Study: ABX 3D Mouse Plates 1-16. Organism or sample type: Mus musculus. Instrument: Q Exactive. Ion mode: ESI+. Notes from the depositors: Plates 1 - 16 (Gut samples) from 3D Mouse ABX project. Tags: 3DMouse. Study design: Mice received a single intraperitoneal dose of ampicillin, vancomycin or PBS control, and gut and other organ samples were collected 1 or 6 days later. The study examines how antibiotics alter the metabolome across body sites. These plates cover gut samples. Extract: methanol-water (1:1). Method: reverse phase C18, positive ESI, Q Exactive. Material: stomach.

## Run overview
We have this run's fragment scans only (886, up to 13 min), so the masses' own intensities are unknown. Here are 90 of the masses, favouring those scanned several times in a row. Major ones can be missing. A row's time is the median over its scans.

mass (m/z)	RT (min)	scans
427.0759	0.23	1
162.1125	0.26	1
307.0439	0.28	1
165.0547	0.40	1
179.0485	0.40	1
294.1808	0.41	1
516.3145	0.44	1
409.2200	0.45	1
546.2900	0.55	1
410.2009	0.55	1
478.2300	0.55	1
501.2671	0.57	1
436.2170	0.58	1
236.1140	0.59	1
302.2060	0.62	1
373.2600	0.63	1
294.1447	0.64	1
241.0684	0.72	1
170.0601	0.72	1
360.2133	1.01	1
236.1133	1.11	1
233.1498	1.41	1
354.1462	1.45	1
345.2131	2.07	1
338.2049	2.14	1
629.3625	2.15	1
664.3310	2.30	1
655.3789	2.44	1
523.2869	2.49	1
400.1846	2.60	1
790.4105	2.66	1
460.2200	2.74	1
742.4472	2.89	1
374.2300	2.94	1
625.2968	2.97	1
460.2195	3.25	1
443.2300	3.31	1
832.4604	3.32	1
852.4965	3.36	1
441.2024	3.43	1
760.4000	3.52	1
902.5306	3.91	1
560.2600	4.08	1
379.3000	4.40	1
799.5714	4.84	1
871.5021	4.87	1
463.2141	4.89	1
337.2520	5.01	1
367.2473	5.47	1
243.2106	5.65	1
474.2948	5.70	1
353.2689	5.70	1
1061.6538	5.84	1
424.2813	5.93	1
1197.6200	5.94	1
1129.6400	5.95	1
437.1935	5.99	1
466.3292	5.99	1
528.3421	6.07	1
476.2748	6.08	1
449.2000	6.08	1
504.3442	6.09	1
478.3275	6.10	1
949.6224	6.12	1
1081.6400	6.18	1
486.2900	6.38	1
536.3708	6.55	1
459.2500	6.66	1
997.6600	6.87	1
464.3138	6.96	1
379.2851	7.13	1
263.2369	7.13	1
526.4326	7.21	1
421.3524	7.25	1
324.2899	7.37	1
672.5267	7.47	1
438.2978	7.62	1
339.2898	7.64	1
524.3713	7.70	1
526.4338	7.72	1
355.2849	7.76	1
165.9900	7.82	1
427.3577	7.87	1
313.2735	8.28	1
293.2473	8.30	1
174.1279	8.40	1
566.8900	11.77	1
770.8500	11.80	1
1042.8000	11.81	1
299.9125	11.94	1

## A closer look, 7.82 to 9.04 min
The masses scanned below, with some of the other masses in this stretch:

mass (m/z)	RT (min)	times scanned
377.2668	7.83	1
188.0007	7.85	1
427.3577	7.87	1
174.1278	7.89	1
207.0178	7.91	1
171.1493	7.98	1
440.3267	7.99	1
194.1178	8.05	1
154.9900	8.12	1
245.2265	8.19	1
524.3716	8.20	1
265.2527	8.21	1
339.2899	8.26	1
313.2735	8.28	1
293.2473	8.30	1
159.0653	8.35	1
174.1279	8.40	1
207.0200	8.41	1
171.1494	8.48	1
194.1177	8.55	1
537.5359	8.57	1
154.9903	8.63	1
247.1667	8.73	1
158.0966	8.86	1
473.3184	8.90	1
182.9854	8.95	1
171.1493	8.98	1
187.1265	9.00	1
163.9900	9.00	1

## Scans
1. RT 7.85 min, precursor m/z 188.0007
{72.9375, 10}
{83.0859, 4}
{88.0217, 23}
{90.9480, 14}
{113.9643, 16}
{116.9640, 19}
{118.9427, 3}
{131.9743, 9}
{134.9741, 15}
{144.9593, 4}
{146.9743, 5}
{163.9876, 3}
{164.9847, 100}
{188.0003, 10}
Likely inorganic or metal-containing ion.

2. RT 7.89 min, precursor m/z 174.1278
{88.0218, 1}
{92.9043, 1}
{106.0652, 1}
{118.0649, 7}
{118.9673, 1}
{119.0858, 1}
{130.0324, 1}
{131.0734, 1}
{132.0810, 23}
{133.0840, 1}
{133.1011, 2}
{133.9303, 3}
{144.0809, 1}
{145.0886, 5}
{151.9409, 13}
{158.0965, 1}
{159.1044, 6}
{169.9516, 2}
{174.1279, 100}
[M+H]+ of C12H15N, probably 2,2,4-Trimethyl-1,2-dihydroquinoline, CC1=CC(C)(C)Nc2ccccc21.
Ranked candidates for C12H15N [M+H]+:
80% 2,2,4-Trimethyl-1,2-dihydroquinoline, CC1=CC(C)(C)Nc2ccccc21
20% none of these
Fragment ions:
m/z 118.0649 C8H8N+ (loss of C4H8)
m/z 119.0858 C9H11+ (loss of C3H5N)
m/z 132.0810 C9H10N+ (loss of C3H6)
m/z 133.1011 C10H13+ (loss of C2H3N)
m/z 144.0809 C10H10N+ (loss of C2H6)
m/z 145.0886 C10H11N+•
m/z 158.0965 C11H12N+ (loss of CH4)
m/z 159.1044 C11H13N+•
m/z 174.1279 C12H16N+ (precursor)

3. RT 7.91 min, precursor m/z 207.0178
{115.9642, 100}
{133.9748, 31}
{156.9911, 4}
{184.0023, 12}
Likely inorganic or metal-containing ion.

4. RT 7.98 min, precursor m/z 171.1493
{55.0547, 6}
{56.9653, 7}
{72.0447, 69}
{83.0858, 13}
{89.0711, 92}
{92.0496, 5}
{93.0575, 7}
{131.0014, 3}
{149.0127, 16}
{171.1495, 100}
Tentatively 3-Cyclohexyl-1,1-dimethylurea, CN(C)C(=O)NC1CCCCC1 (C9H18N2O, [M+H]+).
Ranked candidates for C9H18N2O [M+H]+:
57% 3-Cyclohexyl-1,1-dimethylurea, CN(C)C(=O)NC1CCCCC1
43% none of these
Fragment ions:
m/z 55.0547 C4H7+
m/z 72.0447 C3H6NO+ (loss of C6H13N)
m/z 83.0858 C6H11+ (loss of C3H8N2O)
m/z 89.0711 C3H9N2O+ (loss of C6H10)
m/z 92.0496 C6H6N+
m/z 171.1495 C9H19N2O+ (precursor)

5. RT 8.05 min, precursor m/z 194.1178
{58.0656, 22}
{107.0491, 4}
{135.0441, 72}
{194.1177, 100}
Tentatively (4-carboxyphenyl)methyl-trimethylazanium, C[N+](C)(C)Cc1ccc(C(=O)O)cc1 (C11H16NO2, [M]+).
Ranked candidates for C11H16NO2 [M]+:
58% (4-carboxyphenyl)methyl-trimethylazanium, C[N+](C)(C)Cc1ccc(C(=O)O)cc1
6% (3-carboxyphenyl)methyl-trimethylazanium, C[N+](C)(C)Cc1cccc(C(=O)O)c1
36% none of these
Fragment ions:
m/z 58.0656 C3H8N+
m/z 107.0491 C7H7O+ (loss of C4H9NO)
m/z 135.0441 C8H7O2+ (loss of C3H9N)
m/z 194.1177 C11H16NO2+ (precursor)

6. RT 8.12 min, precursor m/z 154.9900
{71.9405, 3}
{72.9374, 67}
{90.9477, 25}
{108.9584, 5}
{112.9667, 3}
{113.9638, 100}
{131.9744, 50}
Likely inorganic or metal-containing ion.

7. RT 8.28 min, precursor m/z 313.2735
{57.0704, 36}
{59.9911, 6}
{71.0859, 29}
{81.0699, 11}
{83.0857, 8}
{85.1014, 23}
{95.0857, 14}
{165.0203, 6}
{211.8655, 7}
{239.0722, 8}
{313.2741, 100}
Probably MG 16:0, C19H38O4, as [M+H-H2O]+.
Fragment ions:
m/z 57.0704 C4H9+
m/z 71.0859 C5H11+
m/z 81.0699 C6H9+
m/z 83.0857 C6H11+
m/z 85.1014 C6H13+
m/z 95.0857 C7H11+
m/z 313.2741 C19H37O3+ (precursor)

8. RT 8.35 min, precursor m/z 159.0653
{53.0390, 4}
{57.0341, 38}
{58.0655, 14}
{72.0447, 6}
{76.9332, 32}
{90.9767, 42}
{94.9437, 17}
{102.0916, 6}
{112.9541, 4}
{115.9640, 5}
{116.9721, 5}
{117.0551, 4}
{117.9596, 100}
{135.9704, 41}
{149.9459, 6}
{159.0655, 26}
Best ion formula, uncertain: C7H11O4+.

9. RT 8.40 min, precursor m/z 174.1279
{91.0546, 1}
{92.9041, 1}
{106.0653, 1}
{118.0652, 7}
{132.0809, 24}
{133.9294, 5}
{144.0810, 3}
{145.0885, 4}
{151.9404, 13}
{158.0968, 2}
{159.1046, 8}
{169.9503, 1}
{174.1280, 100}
[M+H]+ of C12H15N, probably 2,2,4-Trimethyl-1,2-dihydroquinoline, CC1=CC(C)(C)Nc2ccccc21.
Ranked candidates for C12H15N [M+H]+:
81% 2,2,4-Trimethyl-1,2-dihydroquinoline, CC1=CC(C)(C)Nc2ccccc21
19% none of these
Fragment ions:
m/z 106.0653 C7H8N+ (loss of C5H8)
m/z 118.0652 C8H8N+ (loss of C4H8)
m/z 132.0809 C9H10N+ (loss of C3H6)
m/z 144.0810 C10H10N+ (loss of C2H6)
m/z 145.0885 C10H11N+•
m/z 158.0968 C11H12N+ (loss of CH4)
m/z 159.1046 C11H13N+•
m/z 174.1280 C12H16N+ (precursor)

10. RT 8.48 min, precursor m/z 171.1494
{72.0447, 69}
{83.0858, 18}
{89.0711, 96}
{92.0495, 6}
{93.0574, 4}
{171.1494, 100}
C9H19N2O+; most likely C9H18N2O as [M+H]+. No structure assigned.
Ranked candidates for C9H18N2O [M+H]+:
28% 3-Cyclohexyl-1,1-dimethylurea, CN(C)C(=O)NC1CCCCC1
72% none of these
Fragment ions:
m/z 72.0447 C3H6NO+ (loss of C6H13N)
m/z 83.0858 C6H11+ (loss of C3H8N2O)
m/z 89.0711 C3H9N2O+ (loss of C6H10)
m/z 92.0495 C6H6N+
m/z 171.1494 C9H19N2O+ (precursor)

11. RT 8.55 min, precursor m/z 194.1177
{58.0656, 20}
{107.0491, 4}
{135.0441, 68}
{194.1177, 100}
Tentatively (4-carboxyphenyl)methyl-trimethylazanium, C[N+](C)(C)Cc1ccc(C(=O)O)cc1 (C11H16NO2, [M]+).
Ranked candidates for C11H16NO2 [M]+:
58% (4-carboxyphenyl)methyl-trimethylazanium, C[N+](C)(C)Cc1ccc(C(=O)O)cc1
6% (3-carboxyphenyl)methyl-trimethylazanium, C[N+](C)(C)Cc1cccc(C(=O)O)c1
36% none of these
Fragment ions:
m/z 58.0656 C3H8N+
m/z 107.0491 C7H7O+ (loss of C4H9NO)
m/z 135.0441 C8H7O2+ (loss of C3H9N)
m/z 194.1177 C11H16NO2+ (precursor)

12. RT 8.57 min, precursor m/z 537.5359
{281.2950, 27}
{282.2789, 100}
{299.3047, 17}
[M+H]+ of C34H68N2O2; a weak lead is N-[2-(hexadecanoylamino)ethyl]hexadecanamide, CCCCCCCCCCCCCCCC(=O)NCCNC(=O)CCCCCCCCCCCCCCC or something close to it. Class: Fatty Acyls.
Ranked candidates for C34H68N2O2 [M+H]+:
42% N-[2-(hexadecanoylamino)ethyl]hexadecanamide, CCCCCCCCCCCCCCCC(=O)NCCNC(=O)CCCCCCCCCCCCCCC
4% 2-hexyl-N-[2-(2-hexyldecanoylamino)ethyl]decanamide, CCCCCCCCC(CCCCCC)C(=O)NCCNC(=O)C(CCCCCC)CCCCCCCC
54% none of these
Fragment ions:
m/z 281.2950 C18H37N2+
m/z 282.2789 C18H36NO+

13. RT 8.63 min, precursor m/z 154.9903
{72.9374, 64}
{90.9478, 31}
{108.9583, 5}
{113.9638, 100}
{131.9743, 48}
Likely inorganic or metal-containing ion.

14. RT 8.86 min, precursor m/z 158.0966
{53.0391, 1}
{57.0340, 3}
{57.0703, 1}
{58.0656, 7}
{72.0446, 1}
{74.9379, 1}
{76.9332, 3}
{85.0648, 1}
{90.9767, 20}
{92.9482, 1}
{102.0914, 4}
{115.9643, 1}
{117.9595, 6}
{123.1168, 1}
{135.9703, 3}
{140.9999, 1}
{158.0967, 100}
Likely inorganic or metal-containing ion. This scan alone may not settle the call.

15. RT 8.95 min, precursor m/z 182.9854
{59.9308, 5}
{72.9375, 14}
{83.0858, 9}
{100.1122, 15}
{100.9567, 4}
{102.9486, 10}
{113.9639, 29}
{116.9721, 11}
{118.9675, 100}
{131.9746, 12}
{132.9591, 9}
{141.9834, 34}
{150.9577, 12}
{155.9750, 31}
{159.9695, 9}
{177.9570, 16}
Likely inorganic or metal-containing ion.

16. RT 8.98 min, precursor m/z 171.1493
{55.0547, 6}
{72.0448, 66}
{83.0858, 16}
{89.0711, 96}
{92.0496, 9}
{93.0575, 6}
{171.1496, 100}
Tentatively 3-Cyclohexyl-1,1-dimethylurea, CN(C)C(=O)NC1CCCCC1 (C9H18N2O, [M+H]+).
Ranked candidates for C9H18N2O [M+H]+:
58% 3-Cyclohexyl-1,1-dimethylurea, CN(C)C(=O)NC1CCCCC1
42% none of these
Fragment ions:
m/z 55.0547 C4H7+
m/z 72.0448 C3H6NO+ (loss of C6H13N)
m/z 83.0858 C6H11+ (loss of C3H8N2O)
m/z 89.0711 C3H9N2O+ (loss of C6H10)
m/z 92.0496 C6H6N+
m/z 171.1496 C9H19N2O+ (precursor)

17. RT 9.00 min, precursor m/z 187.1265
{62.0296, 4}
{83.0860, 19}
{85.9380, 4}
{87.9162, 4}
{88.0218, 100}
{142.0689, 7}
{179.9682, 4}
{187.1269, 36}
[M+H]+ of C9H18N2S, probably 3-cyclohexyl-1,1-dimethylthiourea, CN(C)C(=S)NC1CCCCC1.
Ranked candidates for C9H18N2S [M+H]+:
74% 3-cyclohexyl-1,1-dimethylthiourea, CN(C)C(=S)NC1CCCCC1
26% none of these
Fragment ions:
m/z 83.0860 C6H11+ (piece *C1CCCCC1)
m/z 88.0218 C3H6NS+ (loss of C6H13N)
m/z 142.0689 C7H12NS+ (loss of C2H7N)
m/z 187.1269 C9H19N2S+ (precursor)

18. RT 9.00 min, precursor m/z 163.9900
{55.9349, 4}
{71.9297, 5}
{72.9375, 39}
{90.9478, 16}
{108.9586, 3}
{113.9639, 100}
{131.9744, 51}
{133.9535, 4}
Likely inorganic or metal-containing ion.

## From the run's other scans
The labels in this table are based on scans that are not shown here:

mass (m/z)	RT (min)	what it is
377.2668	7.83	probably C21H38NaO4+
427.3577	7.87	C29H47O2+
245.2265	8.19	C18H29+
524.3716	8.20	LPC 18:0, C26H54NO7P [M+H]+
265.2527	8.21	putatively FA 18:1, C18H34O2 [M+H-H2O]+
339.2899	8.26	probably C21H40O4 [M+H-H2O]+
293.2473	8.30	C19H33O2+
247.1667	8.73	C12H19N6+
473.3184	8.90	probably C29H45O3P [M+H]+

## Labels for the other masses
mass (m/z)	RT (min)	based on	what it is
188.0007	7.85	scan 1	probably an inorganic or metal-containing ion
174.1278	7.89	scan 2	likely 2,2,4-Trimethyl-1,2-dihydroquinoline, C12H15N [M+H]+, usually a lab contaminant
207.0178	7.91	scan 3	probably an inorganic or metal-containing ion
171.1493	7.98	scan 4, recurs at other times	tentatively 3-Cyclohexyl-1,1-dimethylurea, C9H18N2O [M+H]+ (perhaps background, or a peak's tail)
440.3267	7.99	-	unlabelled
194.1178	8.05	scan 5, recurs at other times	tentatively (4-carboxyphenyl)methyl-trimethylazanium, C11H16NO2 [M]+, usually a lab contaminant (perhaps background, or a peak's tail)
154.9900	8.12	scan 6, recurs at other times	probably an inorganic or metal-containing ion (perhaps background, or a peak's tail)
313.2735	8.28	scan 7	likely MG 16:0, C19H38O4 [M+H-H2O]+
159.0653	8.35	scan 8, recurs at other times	tentatively C7H11O4+ (perhaps background, or a peak's tail)
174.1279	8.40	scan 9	likely 2,2,4-Trimethyl-1,2-dihydroquinoline, C12H15N [M+H]+, usually a lab contaminant
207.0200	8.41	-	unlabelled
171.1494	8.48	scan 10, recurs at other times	probably C9H18N2O [M+H]+ (perhaps background, or a peak's tail)
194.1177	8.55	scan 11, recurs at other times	tentatively (4-carboxyphenyl)methyl-trimethylazanium, C11H16NO2 [M]+, usually a lab contaminant (perhaps background, or a peak's tail)
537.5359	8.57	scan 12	tentatively N-[2-(hexadecanoylamino)ethyl]hexadecanamide or an isomer, C34H68N2O2 [M+H]+, usually a lab contaminant
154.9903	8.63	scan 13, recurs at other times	probably an inorganic or metal-containing ion (perhaps background, or a peak's tail)
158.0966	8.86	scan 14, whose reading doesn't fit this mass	unlabelled
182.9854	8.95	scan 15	probably an inorganic or metal-containing ion
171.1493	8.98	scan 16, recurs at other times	tentatively 3-Cyclohexyl-1,1-dimethylurea, C9H18N2O [M+H]+ (perhaps background, or a peak's tail)
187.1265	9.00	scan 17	likely 3-cyclohexyl-1,1-dimethylthiourea, C9H18N2S [M+H]+
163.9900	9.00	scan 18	probably an inorganic or metal-containing ion